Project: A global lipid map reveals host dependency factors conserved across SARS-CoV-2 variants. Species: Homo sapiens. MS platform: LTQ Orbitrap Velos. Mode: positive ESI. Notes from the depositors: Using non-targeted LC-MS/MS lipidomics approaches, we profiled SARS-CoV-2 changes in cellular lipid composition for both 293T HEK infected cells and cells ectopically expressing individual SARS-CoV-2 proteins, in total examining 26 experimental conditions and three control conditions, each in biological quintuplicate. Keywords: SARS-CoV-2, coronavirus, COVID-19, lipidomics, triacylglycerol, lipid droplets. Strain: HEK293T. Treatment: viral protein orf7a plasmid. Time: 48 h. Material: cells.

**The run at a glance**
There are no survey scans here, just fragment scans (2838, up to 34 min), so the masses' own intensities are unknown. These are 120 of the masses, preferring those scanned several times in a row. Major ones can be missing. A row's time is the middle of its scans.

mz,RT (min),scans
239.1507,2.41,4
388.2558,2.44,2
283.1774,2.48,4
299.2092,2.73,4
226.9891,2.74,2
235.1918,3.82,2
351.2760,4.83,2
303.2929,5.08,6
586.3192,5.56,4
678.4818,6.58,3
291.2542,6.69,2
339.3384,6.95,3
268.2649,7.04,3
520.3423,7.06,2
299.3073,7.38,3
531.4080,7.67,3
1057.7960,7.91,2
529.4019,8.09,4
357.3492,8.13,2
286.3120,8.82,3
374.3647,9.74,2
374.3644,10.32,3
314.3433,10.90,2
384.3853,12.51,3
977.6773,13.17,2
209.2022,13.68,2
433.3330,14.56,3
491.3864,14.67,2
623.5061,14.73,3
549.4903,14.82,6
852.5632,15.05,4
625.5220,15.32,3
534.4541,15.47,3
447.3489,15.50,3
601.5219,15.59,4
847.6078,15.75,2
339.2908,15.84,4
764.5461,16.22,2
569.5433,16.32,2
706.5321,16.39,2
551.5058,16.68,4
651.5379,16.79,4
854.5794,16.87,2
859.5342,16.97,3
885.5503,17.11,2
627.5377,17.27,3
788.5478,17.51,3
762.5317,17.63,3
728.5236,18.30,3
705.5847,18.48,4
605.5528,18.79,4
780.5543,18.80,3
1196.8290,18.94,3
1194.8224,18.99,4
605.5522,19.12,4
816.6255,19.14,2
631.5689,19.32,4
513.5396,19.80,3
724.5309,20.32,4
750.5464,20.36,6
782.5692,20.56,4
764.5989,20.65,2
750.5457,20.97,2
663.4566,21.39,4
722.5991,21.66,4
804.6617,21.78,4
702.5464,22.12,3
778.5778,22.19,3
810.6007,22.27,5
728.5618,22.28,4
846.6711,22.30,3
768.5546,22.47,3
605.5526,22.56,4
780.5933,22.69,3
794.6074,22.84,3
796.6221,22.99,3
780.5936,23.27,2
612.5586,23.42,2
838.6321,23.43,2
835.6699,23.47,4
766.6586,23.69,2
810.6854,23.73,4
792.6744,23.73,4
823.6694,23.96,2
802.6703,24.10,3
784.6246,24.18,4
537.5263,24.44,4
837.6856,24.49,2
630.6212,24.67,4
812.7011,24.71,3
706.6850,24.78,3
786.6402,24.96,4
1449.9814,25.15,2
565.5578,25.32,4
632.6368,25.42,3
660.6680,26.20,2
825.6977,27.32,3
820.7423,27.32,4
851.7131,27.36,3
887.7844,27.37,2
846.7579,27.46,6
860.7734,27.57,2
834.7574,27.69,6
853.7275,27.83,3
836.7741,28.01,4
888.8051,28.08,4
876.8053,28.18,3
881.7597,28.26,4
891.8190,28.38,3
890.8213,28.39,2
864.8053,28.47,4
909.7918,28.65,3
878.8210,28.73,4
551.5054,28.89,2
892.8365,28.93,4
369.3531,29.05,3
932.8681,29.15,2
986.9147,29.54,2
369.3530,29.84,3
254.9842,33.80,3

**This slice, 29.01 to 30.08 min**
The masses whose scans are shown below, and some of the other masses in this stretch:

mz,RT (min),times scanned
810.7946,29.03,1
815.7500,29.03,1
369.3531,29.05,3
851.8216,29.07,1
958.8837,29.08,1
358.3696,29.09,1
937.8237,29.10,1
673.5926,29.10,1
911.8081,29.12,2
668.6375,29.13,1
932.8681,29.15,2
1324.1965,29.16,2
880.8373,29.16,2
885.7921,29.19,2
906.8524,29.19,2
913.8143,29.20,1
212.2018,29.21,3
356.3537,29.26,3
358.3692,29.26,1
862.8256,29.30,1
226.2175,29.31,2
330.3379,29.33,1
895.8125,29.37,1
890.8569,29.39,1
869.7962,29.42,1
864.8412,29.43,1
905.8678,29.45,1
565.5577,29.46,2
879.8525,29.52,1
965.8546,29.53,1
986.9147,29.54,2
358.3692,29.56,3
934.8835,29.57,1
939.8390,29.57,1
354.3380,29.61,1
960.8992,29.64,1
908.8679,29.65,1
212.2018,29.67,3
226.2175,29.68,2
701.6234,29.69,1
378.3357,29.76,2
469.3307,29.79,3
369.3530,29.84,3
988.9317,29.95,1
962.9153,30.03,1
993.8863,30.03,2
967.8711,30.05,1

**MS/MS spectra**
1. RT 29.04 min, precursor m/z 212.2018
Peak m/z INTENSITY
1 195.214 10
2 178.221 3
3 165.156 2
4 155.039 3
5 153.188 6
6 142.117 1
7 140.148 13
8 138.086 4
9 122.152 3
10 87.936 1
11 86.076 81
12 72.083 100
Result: Best ion formula, uncertain: C13H26NO+. A better scan would help confirm this. Much of the strong signal is not assigned to this ion.

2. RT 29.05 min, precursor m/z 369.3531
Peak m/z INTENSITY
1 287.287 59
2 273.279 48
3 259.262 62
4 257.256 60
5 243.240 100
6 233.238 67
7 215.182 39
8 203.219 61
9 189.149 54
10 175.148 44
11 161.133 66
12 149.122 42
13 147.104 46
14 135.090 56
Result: Composition C27H45+; not identified further. A better scan would help confirm this. Much of the strong signal is not assigned to this ion.

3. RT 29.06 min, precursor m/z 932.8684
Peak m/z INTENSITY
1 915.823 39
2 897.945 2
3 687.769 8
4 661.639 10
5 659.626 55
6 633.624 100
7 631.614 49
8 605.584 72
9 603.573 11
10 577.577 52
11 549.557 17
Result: Composition C59H114NO6+; not identified further. A better scan would help confirm this.

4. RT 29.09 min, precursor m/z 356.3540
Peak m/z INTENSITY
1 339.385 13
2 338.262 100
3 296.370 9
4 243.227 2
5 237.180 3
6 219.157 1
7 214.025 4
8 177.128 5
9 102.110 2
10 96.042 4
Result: Best ion formula, uncertain: C22H46NO2+. Much of the strong signal is not assigned to this ion.

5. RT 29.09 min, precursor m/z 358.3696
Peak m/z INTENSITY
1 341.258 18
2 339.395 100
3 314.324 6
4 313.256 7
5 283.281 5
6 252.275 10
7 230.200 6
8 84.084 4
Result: Best ion formula, uncertain: C22H48NO2+. Much of the strong signal is not assigned to this ion.

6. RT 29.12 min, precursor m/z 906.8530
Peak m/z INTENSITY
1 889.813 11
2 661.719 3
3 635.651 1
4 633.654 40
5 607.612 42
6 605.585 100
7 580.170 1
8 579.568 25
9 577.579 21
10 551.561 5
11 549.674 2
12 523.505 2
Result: Composition C57H112NO6+; not identified further. A better scan would help confirm this.

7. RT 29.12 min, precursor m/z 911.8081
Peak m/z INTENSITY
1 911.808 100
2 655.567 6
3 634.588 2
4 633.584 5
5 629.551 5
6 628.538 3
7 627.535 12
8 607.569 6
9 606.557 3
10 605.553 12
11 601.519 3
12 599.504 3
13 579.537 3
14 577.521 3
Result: C57H108NaO6+; most likely C57H108O6 as [M+Na]+. No structure assigned. Confidence 0.86. Likely class: Glycerolipids.
Assigned peaks:
- 911.808: precursor
- 655.567: C41H76NaO4+
- 633.584: C41H77O4+
- 629.551: C39H74NaO4+
- 627.535: C39H72NaO4+
- 607.569: C39H75O4+
- 605.553: C39H73O4+
- 601.519: C37H70NaO4+
- 599.504: C37H68NaO4+
- 579.537: C37H71O4+

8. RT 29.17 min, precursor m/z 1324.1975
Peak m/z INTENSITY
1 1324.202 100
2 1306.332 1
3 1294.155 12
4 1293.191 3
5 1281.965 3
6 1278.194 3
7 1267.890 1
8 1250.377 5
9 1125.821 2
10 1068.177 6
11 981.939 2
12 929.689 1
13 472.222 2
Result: Best ion formula, uncertain: C90H156NaO4+. Another ion of the same compound would help confirm this.

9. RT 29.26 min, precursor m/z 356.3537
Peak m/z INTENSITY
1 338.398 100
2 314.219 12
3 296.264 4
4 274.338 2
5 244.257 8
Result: Composition C22H46NO2+; not identified further. Much of the strong signal is not assigned to this ion.

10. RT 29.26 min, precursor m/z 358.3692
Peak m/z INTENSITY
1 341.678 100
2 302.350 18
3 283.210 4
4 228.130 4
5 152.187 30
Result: Best ion formula, uncertain: C22H48NO2+.

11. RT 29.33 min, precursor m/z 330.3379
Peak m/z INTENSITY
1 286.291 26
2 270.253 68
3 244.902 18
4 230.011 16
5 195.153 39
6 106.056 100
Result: C20H44NO2+; most likely C20H40O2 as [M+NH4]+. No structure assigned. Much of the strong signal is not assigned to this ion.

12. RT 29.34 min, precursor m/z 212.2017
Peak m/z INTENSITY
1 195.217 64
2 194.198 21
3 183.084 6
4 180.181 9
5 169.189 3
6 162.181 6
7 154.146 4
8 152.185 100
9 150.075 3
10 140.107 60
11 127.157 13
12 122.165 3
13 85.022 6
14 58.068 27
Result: Best ion formula, uncertain: C13H26NO+. Much of the strong signal is not assigned to this ion.

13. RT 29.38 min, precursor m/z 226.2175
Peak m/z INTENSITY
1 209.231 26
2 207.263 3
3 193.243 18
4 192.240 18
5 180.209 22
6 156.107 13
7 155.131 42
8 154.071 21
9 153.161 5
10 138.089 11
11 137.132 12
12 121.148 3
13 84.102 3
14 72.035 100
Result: Best ion formula, uncertain: C14H28NO+. A better scan would help confirm this. Much of the strong signal is not assigned to this ion.

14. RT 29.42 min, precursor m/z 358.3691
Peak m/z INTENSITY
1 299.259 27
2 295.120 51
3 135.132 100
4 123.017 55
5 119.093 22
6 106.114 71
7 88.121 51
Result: Best ion formula, uncertain: C22H48NO2+.

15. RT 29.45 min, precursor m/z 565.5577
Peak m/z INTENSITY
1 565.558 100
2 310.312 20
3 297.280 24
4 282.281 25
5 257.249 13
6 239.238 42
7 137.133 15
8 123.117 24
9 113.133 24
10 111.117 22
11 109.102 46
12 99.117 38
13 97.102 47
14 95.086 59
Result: Tentative formulas, best first: C37H73O3+, score 0.65. If right, neutral C37H72O3, [M+H]+. If C37H73O3+: assigned ions: 297.280 C19H37O2+, 257.249 C16H33O2+, 239.238 C16H31O+, 137.133 C10H17+, 123.117 C9H15+, 113.133 C8H17+, 111.117 C8H15+, 109.102 C8H13+, 99.117 C7H15+, 97.102 C7H13+, 95.086 C7H11+. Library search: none.

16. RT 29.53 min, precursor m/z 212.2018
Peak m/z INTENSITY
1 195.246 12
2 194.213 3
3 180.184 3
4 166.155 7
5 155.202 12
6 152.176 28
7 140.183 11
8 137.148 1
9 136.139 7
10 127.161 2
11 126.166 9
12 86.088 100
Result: Best ion formula, uncertain: C13H26NO+. Much of the strong signal is not assigned to this ion.

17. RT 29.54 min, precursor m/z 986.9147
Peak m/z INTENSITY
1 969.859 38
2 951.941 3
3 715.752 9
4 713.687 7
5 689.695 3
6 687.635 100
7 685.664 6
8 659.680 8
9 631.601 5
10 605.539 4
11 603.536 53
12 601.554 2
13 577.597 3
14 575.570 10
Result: triacylglycerol; TG 60:3; C63H116O6; [M+NH4]+.
Assigned peaks:
- 603.536: C39H71O4+

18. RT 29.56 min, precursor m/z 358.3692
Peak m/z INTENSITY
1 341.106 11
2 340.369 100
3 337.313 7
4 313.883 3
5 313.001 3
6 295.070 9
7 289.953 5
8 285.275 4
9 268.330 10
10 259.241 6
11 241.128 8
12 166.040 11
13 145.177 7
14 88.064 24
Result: Best ion formula, uncertain: C22H48NO2+. Much of the strong signal is not assigned to this ion.

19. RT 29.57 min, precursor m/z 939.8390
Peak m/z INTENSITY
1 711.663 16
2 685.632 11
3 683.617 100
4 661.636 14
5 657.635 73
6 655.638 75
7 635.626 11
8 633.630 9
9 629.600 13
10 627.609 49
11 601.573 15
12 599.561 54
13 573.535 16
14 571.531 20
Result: Best ion formula, uncertain: C59H112NaO6+. A better scan would help confirm this.

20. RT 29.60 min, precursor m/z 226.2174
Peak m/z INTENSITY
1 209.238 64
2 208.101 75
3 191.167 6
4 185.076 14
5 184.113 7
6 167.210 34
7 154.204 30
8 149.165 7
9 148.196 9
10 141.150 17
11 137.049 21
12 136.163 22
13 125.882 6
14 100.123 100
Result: Best ion formula, uncertain: C14H28NO+. A better scan would help confirm this. Much of the strong signal is not assigned to this ion.

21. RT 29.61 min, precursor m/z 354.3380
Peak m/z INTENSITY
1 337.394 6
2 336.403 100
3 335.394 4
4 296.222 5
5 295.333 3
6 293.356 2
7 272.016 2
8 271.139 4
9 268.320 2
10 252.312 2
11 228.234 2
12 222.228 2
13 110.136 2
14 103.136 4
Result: Best ion formula, uncertain: C22H44NO2+. A better scan would help confirm this. Much of the strong signal is not assigned to this ion.

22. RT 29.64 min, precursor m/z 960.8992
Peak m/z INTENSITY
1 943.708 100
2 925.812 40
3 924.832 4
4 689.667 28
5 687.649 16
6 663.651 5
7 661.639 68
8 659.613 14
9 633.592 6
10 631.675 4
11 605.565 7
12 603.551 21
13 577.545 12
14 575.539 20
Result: Best ion formula, uncertain: C61H118NO6+. A better scan would help confirm this.

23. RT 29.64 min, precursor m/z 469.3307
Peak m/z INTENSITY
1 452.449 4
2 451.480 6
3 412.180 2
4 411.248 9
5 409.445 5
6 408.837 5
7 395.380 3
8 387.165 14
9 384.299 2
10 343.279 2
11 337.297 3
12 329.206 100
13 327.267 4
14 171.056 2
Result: Best ion formula, uncertain: C28H46NaO4+. A better scan would help confirm this.

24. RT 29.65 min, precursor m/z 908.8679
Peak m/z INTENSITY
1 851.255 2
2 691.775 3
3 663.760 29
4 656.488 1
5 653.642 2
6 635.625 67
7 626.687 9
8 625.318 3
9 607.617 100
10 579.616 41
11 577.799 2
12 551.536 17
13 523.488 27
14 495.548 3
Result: Composition C57H114NO6+; not identified further.

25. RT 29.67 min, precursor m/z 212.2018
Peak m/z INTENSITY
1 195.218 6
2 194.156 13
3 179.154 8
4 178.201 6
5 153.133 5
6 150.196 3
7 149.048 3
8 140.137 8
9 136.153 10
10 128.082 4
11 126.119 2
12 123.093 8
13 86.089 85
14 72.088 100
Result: Best ion formula, uncertain: C13H26NO+. Much of the strong signal is not assigned to this ion.

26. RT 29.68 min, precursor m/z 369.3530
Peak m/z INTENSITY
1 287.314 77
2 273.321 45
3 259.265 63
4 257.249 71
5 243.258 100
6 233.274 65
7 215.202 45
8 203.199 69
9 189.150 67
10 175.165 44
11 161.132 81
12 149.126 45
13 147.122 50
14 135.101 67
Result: Composition C27H45+; not identified further. A better scan would help confirm this. Much of the strong signal is not assigned to this ion.

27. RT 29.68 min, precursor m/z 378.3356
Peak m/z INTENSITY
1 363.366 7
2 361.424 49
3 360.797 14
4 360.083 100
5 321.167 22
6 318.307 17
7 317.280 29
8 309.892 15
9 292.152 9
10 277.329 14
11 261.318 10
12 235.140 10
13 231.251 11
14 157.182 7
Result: Composition C22H45NNaO2+; not identified further. Another ion of the same compound would help confirm this. Much of the strong signal is not assigned to this ion.

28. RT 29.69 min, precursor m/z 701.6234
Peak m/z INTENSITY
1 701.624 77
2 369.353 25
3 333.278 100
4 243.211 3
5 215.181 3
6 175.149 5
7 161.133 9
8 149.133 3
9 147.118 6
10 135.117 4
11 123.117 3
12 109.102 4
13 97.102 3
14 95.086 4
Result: Tentatively the lipid CE 20:1 (C47H82O2, [M+Na]+). Confidence 0.58.
Assigned peaks:
- 701.624: precursor
- 369.353: C27H45+
- 333.278: C20H38NaO2+
- 175.149: C13H19+
- 161.133: C12H17+
- 147.118: C11H15+
- 109.102: C8H13+
- 95.086: C7H11+

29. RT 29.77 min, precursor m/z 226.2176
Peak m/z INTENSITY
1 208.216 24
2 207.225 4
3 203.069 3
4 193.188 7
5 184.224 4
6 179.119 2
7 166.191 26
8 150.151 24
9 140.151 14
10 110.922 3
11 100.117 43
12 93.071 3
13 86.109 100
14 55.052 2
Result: Best ion formula, uncertain: C14H28NO+. Much of the strong signal is not assigned to this ion.

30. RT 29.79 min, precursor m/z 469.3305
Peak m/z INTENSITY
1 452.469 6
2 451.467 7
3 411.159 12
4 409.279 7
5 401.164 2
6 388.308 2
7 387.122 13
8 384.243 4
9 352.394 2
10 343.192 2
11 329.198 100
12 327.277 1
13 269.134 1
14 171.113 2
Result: Best ion formula, uncertain: C28H46NaO4+. A better scan would help confirm this. Much of the strong signal is not assigned to this ion.

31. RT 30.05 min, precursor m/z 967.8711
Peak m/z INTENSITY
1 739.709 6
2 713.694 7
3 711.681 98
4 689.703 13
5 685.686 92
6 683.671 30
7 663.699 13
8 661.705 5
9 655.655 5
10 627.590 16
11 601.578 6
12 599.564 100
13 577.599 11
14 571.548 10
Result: Best ion formula, uncertain: C61H116NaO6+.
Assigned peaks:
- 685.686: C45H90NaO2+
- 601.578: C37H77O5+
- 599.564: C37H75O5+
- 571.548: C39H71O2+

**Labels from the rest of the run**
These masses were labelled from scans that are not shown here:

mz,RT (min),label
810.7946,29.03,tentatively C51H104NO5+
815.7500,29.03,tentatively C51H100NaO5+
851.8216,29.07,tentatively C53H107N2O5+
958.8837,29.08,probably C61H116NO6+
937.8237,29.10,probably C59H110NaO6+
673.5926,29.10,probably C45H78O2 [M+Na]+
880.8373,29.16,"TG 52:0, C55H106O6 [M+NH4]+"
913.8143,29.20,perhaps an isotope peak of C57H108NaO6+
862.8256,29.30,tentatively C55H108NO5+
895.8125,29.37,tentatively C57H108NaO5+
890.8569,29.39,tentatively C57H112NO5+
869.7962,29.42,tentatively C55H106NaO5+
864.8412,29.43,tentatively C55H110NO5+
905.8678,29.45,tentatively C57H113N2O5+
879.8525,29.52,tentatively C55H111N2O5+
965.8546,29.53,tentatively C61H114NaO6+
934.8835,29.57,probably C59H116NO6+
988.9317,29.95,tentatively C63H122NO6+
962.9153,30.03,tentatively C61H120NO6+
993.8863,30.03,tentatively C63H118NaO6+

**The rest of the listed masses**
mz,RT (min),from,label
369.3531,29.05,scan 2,probably C27H45+ (the spectrum may be mixed)
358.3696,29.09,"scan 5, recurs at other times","tentatively C22H48NO2+ (the spectrum may be mixed) (perhaps background, or a peak's tail)"
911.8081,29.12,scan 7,probably C57H108O6 [M+Na]+
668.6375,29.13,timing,probably [M+NH4]+ of the molecule that gives 673.5926 (C45H78O2)
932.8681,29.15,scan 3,probably C59H114NO6+
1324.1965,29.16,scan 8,tentatively C90H156NaO4+
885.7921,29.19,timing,probably [M+Na]+ of the molecule that gives 880.8373 (TG 52:0)
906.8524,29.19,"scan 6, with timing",probably [M+NH4]+ of the molecule that gives 911.8081 (C57H108O6)
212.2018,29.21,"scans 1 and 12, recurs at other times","tentatively C13H26NO+ (the spectrum may be mixed) (perhaps background, or a peak's tail)"
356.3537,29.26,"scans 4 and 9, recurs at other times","tentatively C22H46NO2+ (the spectrum may be mixed) (perhaps background, or a peak's tail)"
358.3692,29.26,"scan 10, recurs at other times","tentatively C22H48NO2+ (perhaps background, or a peak's tail)"
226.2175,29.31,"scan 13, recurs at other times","tentatively C14H28NO+ (the spectrum may be mixed) (perhaps background, or a peak's tail)"
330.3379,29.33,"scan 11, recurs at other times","probably C20H40O2 [M+NH4]+ (the spectrum may be mixed) (perhaps background, or a peak's tail)"
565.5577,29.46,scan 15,unknown
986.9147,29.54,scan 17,"TG 60:3, C63H116O6 [M+NH4]+"
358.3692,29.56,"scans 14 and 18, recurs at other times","tentatively C22H48NO2+ (perhaps background, or a peak's tail)"
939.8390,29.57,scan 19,tentatively C59H112NaO6+
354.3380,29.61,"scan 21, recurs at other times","tentatively C22H44NO2+ (the spectrum may be mixed) (perhaps background, or a peak's tail)"
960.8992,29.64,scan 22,tentatively C61H118NO6+
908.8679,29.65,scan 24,probably C57H114NO6+
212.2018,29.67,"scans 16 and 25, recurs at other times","tentatively C13H26NO+ (the spectrum may be mixed) (perhaps background, or a peak's tail)"
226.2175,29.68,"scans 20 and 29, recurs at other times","tentatively C14H28NO+ (the spectrum may be mixed) (perhaps background, or a peak's tail)"
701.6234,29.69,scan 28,"tentatively CE 20:1, C47H82O2 [M+Na]+"
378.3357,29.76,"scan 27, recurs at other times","probably C22H45NNaO2+ (the spectrum may be mixed) (perhaps background, or a peak's tail)"
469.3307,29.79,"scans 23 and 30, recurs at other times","tentatively C28H46NaO4+ (perhaps background, or a peak's tail)"
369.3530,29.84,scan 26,probably C27H45+ (the spectrum may be mixed)
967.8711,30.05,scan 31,tentatively C61H116NaO6+

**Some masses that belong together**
- At 29.10 min, 2 masses probably come from one molecule, C45H78O2: 673.5926 [M+Na]+ and 668.6375 [M+NH4]+.
- At 29.12 min, 2 masses probably come from one molecule, C57H108O6: 911.8081 [M+Na]+ and 906.8524 [M+NH4]+.
- At 29.16 min, 2 masses probably come from one molecule, TG 52:0 (C55H106O6): 880.8373 [M+NH4]+ and 885.7921 [M+Na]+.